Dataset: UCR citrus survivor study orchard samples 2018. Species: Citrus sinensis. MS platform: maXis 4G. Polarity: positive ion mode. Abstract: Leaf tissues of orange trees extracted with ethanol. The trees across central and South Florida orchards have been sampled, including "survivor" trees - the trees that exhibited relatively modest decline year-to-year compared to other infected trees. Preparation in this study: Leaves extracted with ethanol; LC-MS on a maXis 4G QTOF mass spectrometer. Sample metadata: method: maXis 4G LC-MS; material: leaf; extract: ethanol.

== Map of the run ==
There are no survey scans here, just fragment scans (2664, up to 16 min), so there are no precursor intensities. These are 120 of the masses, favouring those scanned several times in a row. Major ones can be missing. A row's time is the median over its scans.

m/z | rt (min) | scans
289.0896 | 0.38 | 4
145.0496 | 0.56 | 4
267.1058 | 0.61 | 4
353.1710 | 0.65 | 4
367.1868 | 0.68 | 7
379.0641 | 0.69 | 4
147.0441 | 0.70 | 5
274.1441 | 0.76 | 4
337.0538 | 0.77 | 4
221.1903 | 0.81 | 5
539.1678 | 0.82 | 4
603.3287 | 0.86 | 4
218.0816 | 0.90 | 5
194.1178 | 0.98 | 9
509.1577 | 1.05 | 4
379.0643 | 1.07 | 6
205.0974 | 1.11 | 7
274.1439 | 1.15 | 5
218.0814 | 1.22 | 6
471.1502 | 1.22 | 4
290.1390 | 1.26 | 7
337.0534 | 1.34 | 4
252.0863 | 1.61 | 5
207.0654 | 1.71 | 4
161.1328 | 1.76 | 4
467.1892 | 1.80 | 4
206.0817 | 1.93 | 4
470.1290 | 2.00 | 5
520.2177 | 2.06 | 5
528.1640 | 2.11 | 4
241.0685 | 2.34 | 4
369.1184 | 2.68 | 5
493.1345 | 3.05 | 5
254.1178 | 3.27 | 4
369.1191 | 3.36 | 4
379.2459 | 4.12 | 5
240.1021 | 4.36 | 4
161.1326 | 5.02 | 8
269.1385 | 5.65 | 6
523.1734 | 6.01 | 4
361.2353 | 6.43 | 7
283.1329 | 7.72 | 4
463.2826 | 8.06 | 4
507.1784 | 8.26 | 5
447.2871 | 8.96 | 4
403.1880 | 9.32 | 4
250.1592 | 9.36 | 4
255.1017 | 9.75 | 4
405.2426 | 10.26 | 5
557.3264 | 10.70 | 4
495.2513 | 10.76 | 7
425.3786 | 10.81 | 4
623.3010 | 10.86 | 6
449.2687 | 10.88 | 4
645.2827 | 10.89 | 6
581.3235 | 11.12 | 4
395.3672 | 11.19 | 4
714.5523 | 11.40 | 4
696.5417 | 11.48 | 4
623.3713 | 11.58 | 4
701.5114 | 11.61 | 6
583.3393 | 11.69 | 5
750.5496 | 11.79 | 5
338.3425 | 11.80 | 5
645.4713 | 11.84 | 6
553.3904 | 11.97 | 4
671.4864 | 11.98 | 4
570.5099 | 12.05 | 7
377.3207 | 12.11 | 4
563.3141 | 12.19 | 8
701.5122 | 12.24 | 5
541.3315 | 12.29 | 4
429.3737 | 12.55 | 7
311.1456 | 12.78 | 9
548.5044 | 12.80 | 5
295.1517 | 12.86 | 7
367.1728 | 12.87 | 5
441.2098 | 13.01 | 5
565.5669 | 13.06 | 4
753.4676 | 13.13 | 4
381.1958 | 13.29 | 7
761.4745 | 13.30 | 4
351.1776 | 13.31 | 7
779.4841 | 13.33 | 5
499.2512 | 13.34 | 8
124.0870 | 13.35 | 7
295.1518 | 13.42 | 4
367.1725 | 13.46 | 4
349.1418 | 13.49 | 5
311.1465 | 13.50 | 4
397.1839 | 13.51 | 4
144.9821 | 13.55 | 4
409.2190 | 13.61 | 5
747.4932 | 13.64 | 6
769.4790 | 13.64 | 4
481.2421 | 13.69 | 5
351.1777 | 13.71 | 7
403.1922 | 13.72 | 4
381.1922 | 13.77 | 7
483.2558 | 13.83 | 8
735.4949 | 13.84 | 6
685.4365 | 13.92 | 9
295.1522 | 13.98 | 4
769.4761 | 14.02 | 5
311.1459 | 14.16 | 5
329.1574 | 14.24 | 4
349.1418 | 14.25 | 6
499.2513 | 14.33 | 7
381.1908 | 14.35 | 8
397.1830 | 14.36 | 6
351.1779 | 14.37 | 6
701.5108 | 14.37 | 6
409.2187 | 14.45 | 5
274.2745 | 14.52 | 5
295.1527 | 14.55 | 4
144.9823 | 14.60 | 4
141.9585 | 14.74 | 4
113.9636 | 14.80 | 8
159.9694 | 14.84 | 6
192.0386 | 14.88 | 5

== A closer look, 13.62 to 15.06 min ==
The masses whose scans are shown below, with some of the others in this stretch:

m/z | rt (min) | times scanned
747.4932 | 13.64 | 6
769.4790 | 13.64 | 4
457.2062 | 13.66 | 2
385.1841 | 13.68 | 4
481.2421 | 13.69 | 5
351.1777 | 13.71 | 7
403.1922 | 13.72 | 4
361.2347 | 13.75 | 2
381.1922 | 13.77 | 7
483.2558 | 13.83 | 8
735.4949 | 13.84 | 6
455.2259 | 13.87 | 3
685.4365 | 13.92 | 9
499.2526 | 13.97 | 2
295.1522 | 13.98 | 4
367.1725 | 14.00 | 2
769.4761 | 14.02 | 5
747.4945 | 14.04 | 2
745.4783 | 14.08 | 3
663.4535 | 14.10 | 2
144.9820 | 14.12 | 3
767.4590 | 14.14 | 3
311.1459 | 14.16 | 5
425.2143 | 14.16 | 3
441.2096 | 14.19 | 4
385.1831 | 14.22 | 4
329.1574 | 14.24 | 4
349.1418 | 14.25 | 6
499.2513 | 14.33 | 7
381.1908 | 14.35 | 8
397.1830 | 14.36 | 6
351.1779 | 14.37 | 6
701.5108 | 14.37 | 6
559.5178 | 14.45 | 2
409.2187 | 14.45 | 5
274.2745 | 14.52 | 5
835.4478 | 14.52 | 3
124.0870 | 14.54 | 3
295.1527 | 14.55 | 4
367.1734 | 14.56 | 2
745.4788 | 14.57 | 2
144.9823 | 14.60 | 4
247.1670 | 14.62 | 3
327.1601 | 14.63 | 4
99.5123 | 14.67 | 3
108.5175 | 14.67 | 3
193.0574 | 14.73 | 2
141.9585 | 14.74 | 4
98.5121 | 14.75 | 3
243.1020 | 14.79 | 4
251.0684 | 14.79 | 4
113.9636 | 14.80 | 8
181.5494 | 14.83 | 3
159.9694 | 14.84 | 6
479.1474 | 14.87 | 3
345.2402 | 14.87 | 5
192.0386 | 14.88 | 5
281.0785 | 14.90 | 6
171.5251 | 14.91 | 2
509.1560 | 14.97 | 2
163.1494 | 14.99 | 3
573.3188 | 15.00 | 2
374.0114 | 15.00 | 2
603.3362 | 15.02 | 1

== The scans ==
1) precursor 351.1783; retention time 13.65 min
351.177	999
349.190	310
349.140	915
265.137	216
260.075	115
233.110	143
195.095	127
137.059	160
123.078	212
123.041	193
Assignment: Ion formula probably C17H28NaO6+. This spectrum alone may not be enough to confirm it. Much of the strong signal is not assigned to this ion.

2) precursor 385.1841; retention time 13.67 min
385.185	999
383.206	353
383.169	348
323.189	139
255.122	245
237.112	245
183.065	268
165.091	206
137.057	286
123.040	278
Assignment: Ion formula probably C19H29O8+. This scan alone may not settle the call.

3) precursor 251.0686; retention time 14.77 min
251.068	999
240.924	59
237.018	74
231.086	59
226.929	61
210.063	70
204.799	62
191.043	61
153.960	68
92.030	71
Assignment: Ion formula probably C14H12NaO3+. Another ion of the same compound would help confirm this.

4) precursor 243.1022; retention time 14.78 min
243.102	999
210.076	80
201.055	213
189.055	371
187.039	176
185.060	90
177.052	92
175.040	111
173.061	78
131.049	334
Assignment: Peaks explained: 201.055 C12H9O3+, 189.055 C11H9O3+, 187.039 C11H7O3+, 185.060 C12H9O2+, 173.061 C11H9O2+, 131.049 C9H7O+. The ion is C15H15O3+. Estimated probability 0.99. Likely class: Coumarins and derivatives.
Structure candidates, most likely first:
- 0.21 Auraptenol, C=C(C)C(O)Cc1c(OC)ccc2ccc(=O)oc12 as [M+H-H2O]+
- 0.05 Meranzin, COc1ccc2ccc(=O)oc2c1CC(O)C(C)(C)O as [M+H-2H2O]+
- 0.74 none of these

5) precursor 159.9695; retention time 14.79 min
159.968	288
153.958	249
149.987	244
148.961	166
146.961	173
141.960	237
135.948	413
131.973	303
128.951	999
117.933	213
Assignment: Likely inorganic or metal-containing ion. Estimated probability 0.80.

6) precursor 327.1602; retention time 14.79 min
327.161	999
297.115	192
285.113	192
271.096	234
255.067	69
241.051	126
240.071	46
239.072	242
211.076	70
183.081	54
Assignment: The ion is C20H23O4+. This scan alone may not settle the call.

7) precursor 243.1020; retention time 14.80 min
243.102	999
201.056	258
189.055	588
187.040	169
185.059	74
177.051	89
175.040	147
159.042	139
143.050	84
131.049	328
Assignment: The ion is C15H15O3+. This scan alone may not settle the call. Estimated probability 0.97.
Structure candidates for C15H16O4 [M+H-H2O]+, most likely first:
- 0.19 Auraptenol, C=C(C)C(O)Cc1c(OC)ccc2ccc(=O)oc12
- 0.81 none of these

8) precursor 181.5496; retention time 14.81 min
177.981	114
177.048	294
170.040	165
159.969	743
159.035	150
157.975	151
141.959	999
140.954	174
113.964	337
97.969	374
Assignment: Likely inorganic or metal-containing ion. Estimated probability 0.80.

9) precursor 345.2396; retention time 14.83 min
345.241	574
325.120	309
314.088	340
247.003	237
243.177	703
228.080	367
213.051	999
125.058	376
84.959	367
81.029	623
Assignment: Ion formula probably C20H34NaO3+. This scan alone may not settle the call. Much of the strong signal is not assigned to this ion.

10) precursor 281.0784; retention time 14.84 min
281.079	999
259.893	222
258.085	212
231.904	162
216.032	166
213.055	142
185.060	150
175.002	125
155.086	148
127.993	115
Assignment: Ion formula probably C15H14NaO4+. This scan alone may not settle the call.

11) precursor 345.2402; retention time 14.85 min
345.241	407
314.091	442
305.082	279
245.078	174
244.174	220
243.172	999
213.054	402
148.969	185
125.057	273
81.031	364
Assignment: Fragment formulas: 243.172 C15H24NaO+, 125.057 C5H10NaO2+, 81.031 C3H6NaO+. Ion formula probably C20H34NaO3+. Much of the strong signal is not assigned to this ion.

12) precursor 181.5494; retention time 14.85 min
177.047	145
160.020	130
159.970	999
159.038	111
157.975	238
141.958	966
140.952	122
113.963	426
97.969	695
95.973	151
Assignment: Likely inorganic or metal-containing ion. Estimated probability 0.80.

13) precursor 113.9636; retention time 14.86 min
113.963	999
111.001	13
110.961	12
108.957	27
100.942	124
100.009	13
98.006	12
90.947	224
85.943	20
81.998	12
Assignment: Likely inorganic or metal-containing ion. Estimated probability 0.80.

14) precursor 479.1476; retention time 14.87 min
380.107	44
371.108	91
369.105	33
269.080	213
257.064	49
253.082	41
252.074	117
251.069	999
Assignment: The ion is C28H24NaO6+. This scan alone may not settle the call.

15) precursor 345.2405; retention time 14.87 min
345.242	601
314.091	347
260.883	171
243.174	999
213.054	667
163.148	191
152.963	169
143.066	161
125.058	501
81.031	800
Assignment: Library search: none. No formula scored well. By mass alone: 163.148 C12H19+.

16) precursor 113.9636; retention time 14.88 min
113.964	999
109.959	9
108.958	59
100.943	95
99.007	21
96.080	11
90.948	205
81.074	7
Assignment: Likely inorganic or metal-containing ion. Estimated probability 0.80.

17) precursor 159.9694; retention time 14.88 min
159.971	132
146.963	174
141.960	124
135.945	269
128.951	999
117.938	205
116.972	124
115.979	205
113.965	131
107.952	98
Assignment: Likely inorganic or metal-containing ion. Estimated probability 0.80.

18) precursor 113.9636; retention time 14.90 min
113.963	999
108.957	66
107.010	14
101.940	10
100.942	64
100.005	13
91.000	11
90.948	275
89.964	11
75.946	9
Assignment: Likely inorganic or metal-containing ion. Estimated probability 0.80.

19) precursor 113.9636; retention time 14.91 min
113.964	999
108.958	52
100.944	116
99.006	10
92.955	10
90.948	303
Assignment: Likely inorganic or metal-containing ion. Estimated probability 0.80.

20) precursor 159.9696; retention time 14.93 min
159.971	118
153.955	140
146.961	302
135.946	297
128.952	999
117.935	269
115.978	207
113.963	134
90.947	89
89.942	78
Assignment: Likely inorganic or metal-containing ion. Estimated probability 0.80.

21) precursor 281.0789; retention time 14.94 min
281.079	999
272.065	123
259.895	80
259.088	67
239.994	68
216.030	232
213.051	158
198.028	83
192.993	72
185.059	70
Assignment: Ion formula probably C15H14NaO4+. This scan alone may not settle the call.

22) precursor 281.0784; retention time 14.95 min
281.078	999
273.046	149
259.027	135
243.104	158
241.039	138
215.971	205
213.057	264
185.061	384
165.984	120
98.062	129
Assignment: Ion formula probably C15H14NaO4+. Much of the strong signal is not assigned to this ion.

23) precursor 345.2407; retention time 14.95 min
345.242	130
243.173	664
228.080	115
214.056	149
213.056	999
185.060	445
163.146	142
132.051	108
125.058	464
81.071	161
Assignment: Peaks explained: 243.173 C15H24NaO+, 125.058 C5H10NaO2+, 81.071 C6H9+. Ion formula probably C20H34NaO3+.

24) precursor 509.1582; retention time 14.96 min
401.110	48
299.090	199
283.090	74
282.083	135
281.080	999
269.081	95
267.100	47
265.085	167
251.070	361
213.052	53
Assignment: C29H26NaO7+; most likely C29H26O7 as [M+Na]+. No structure assigned. This scan alone may not settle the call. Estimated probability 0.80.

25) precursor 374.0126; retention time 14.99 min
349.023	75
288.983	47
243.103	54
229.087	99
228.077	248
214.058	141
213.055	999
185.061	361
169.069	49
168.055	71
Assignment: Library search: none. Formula candidates: C14H14Cl2N3O3S+, score 0.17.

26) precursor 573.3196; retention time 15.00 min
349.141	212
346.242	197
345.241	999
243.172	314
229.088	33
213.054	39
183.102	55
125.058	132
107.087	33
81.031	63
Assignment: Fragments: 349.141 C20H22NaO4+, 243.172 C15H24NaO+, 183.102 C10H15O3+, 125.058 C5H10NaO2+, 81.031 C3H6NaO+. Ion formula probably C34H46NaO6+. Estimated probability 0.57.

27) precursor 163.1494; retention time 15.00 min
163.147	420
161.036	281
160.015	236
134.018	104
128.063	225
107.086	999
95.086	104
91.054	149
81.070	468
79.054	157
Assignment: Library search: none. No formula scored well. Neutral losses: C4H8 to 107.086, C5H8 to 95.086. By mass alone: 107.086 C8H11+, 91.054 C7H7+, 81.070 C6H9+, 79.054 C6H7+.

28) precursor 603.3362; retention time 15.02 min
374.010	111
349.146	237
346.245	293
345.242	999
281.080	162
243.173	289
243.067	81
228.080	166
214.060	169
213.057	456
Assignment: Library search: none. No formula scored well.

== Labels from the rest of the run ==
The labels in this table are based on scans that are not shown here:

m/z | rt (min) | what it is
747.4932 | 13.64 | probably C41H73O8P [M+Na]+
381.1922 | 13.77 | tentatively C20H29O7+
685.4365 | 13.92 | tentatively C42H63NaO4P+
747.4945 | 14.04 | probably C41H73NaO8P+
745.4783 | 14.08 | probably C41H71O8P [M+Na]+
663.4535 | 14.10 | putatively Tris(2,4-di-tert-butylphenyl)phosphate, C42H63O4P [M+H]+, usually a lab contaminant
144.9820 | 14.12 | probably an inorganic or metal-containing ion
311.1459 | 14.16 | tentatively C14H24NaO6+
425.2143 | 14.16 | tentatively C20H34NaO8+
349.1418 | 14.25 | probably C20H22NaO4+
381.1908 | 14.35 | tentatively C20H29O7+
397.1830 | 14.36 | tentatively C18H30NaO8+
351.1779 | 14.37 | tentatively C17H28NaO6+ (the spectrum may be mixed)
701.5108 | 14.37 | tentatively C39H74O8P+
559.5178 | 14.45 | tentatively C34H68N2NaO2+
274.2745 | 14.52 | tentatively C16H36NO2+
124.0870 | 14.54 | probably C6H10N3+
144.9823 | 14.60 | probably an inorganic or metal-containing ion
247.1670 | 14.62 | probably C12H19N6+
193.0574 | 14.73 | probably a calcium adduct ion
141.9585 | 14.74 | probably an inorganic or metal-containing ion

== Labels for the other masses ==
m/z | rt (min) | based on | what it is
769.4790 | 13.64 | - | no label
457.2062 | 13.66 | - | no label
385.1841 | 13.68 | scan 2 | tentatively C19H29O8+
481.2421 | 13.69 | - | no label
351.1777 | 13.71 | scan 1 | tentatively C17H28NaO6+ (the spectrum may be mixed)
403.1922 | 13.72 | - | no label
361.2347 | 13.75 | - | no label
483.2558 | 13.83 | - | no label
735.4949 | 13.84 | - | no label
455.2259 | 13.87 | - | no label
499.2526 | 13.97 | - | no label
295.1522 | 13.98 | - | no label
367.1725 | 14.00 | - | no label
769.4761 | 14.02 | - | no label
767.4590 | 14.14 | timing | probably [M+2Na-H]+ of the molecule that gives 745.4783 (C41H71O8P)
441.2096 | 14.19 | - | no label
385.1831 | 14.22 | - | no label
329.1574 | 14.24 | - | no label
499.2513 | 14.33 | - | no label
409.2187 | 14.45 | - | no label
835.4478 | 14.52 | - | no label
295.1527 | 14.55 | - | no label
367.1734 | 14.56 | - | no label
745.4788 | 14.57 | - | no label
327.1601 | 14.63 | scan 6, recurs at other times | probably C20H23O4+ (perhaps background, or a peak's tail)
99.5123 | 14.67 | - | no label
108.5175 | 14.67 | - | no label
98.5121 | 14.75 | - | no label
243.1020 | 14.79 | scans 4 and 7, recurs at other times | C15H15O3+ (perhaps background, or a peak's tail)
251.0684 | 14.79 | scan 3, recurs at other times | tentatively C14H12NaO3+ (perhaps background, or a peak's tail)
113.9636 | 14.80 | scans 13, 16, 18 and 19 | probably an inorganic or metal-containing ion
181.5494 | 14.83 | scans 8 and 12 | probably an inorganic or metal-containing ion
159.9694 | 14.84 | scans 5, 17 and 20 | probably an inorganic or metal-containing ion
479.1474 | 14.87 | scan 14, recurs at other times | probably C28H24NaO6+ (perhaps background, or a peak's tail)
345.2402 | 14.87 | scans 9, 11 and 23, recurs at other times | tentatively C20H34NaO3+ (the spectrum may be mixed) (perhaps background, or a peak's tail)
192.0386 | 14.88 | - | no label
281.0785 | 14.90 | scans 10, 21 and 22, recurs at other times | tentatively C15H14NaO4+ (perhaps background, or a peak's tail)
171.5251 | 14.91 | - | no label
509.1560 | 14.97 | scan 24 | probably C29H26O7 [M+Na]+
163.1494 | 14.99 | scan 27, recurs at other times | no label (perhaps background, or a peak's tail)
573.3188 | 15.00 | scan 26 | tentatively C34H46NaO6+
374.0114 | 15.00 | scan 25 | no label
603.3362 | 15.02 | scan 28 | no label

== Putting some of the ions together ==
- At 14.08 min, 2 masses probably come from one molecule, C41H71O8P: 745.4783 [M+Na]+ and 767.4590 [M+2Na-H]+.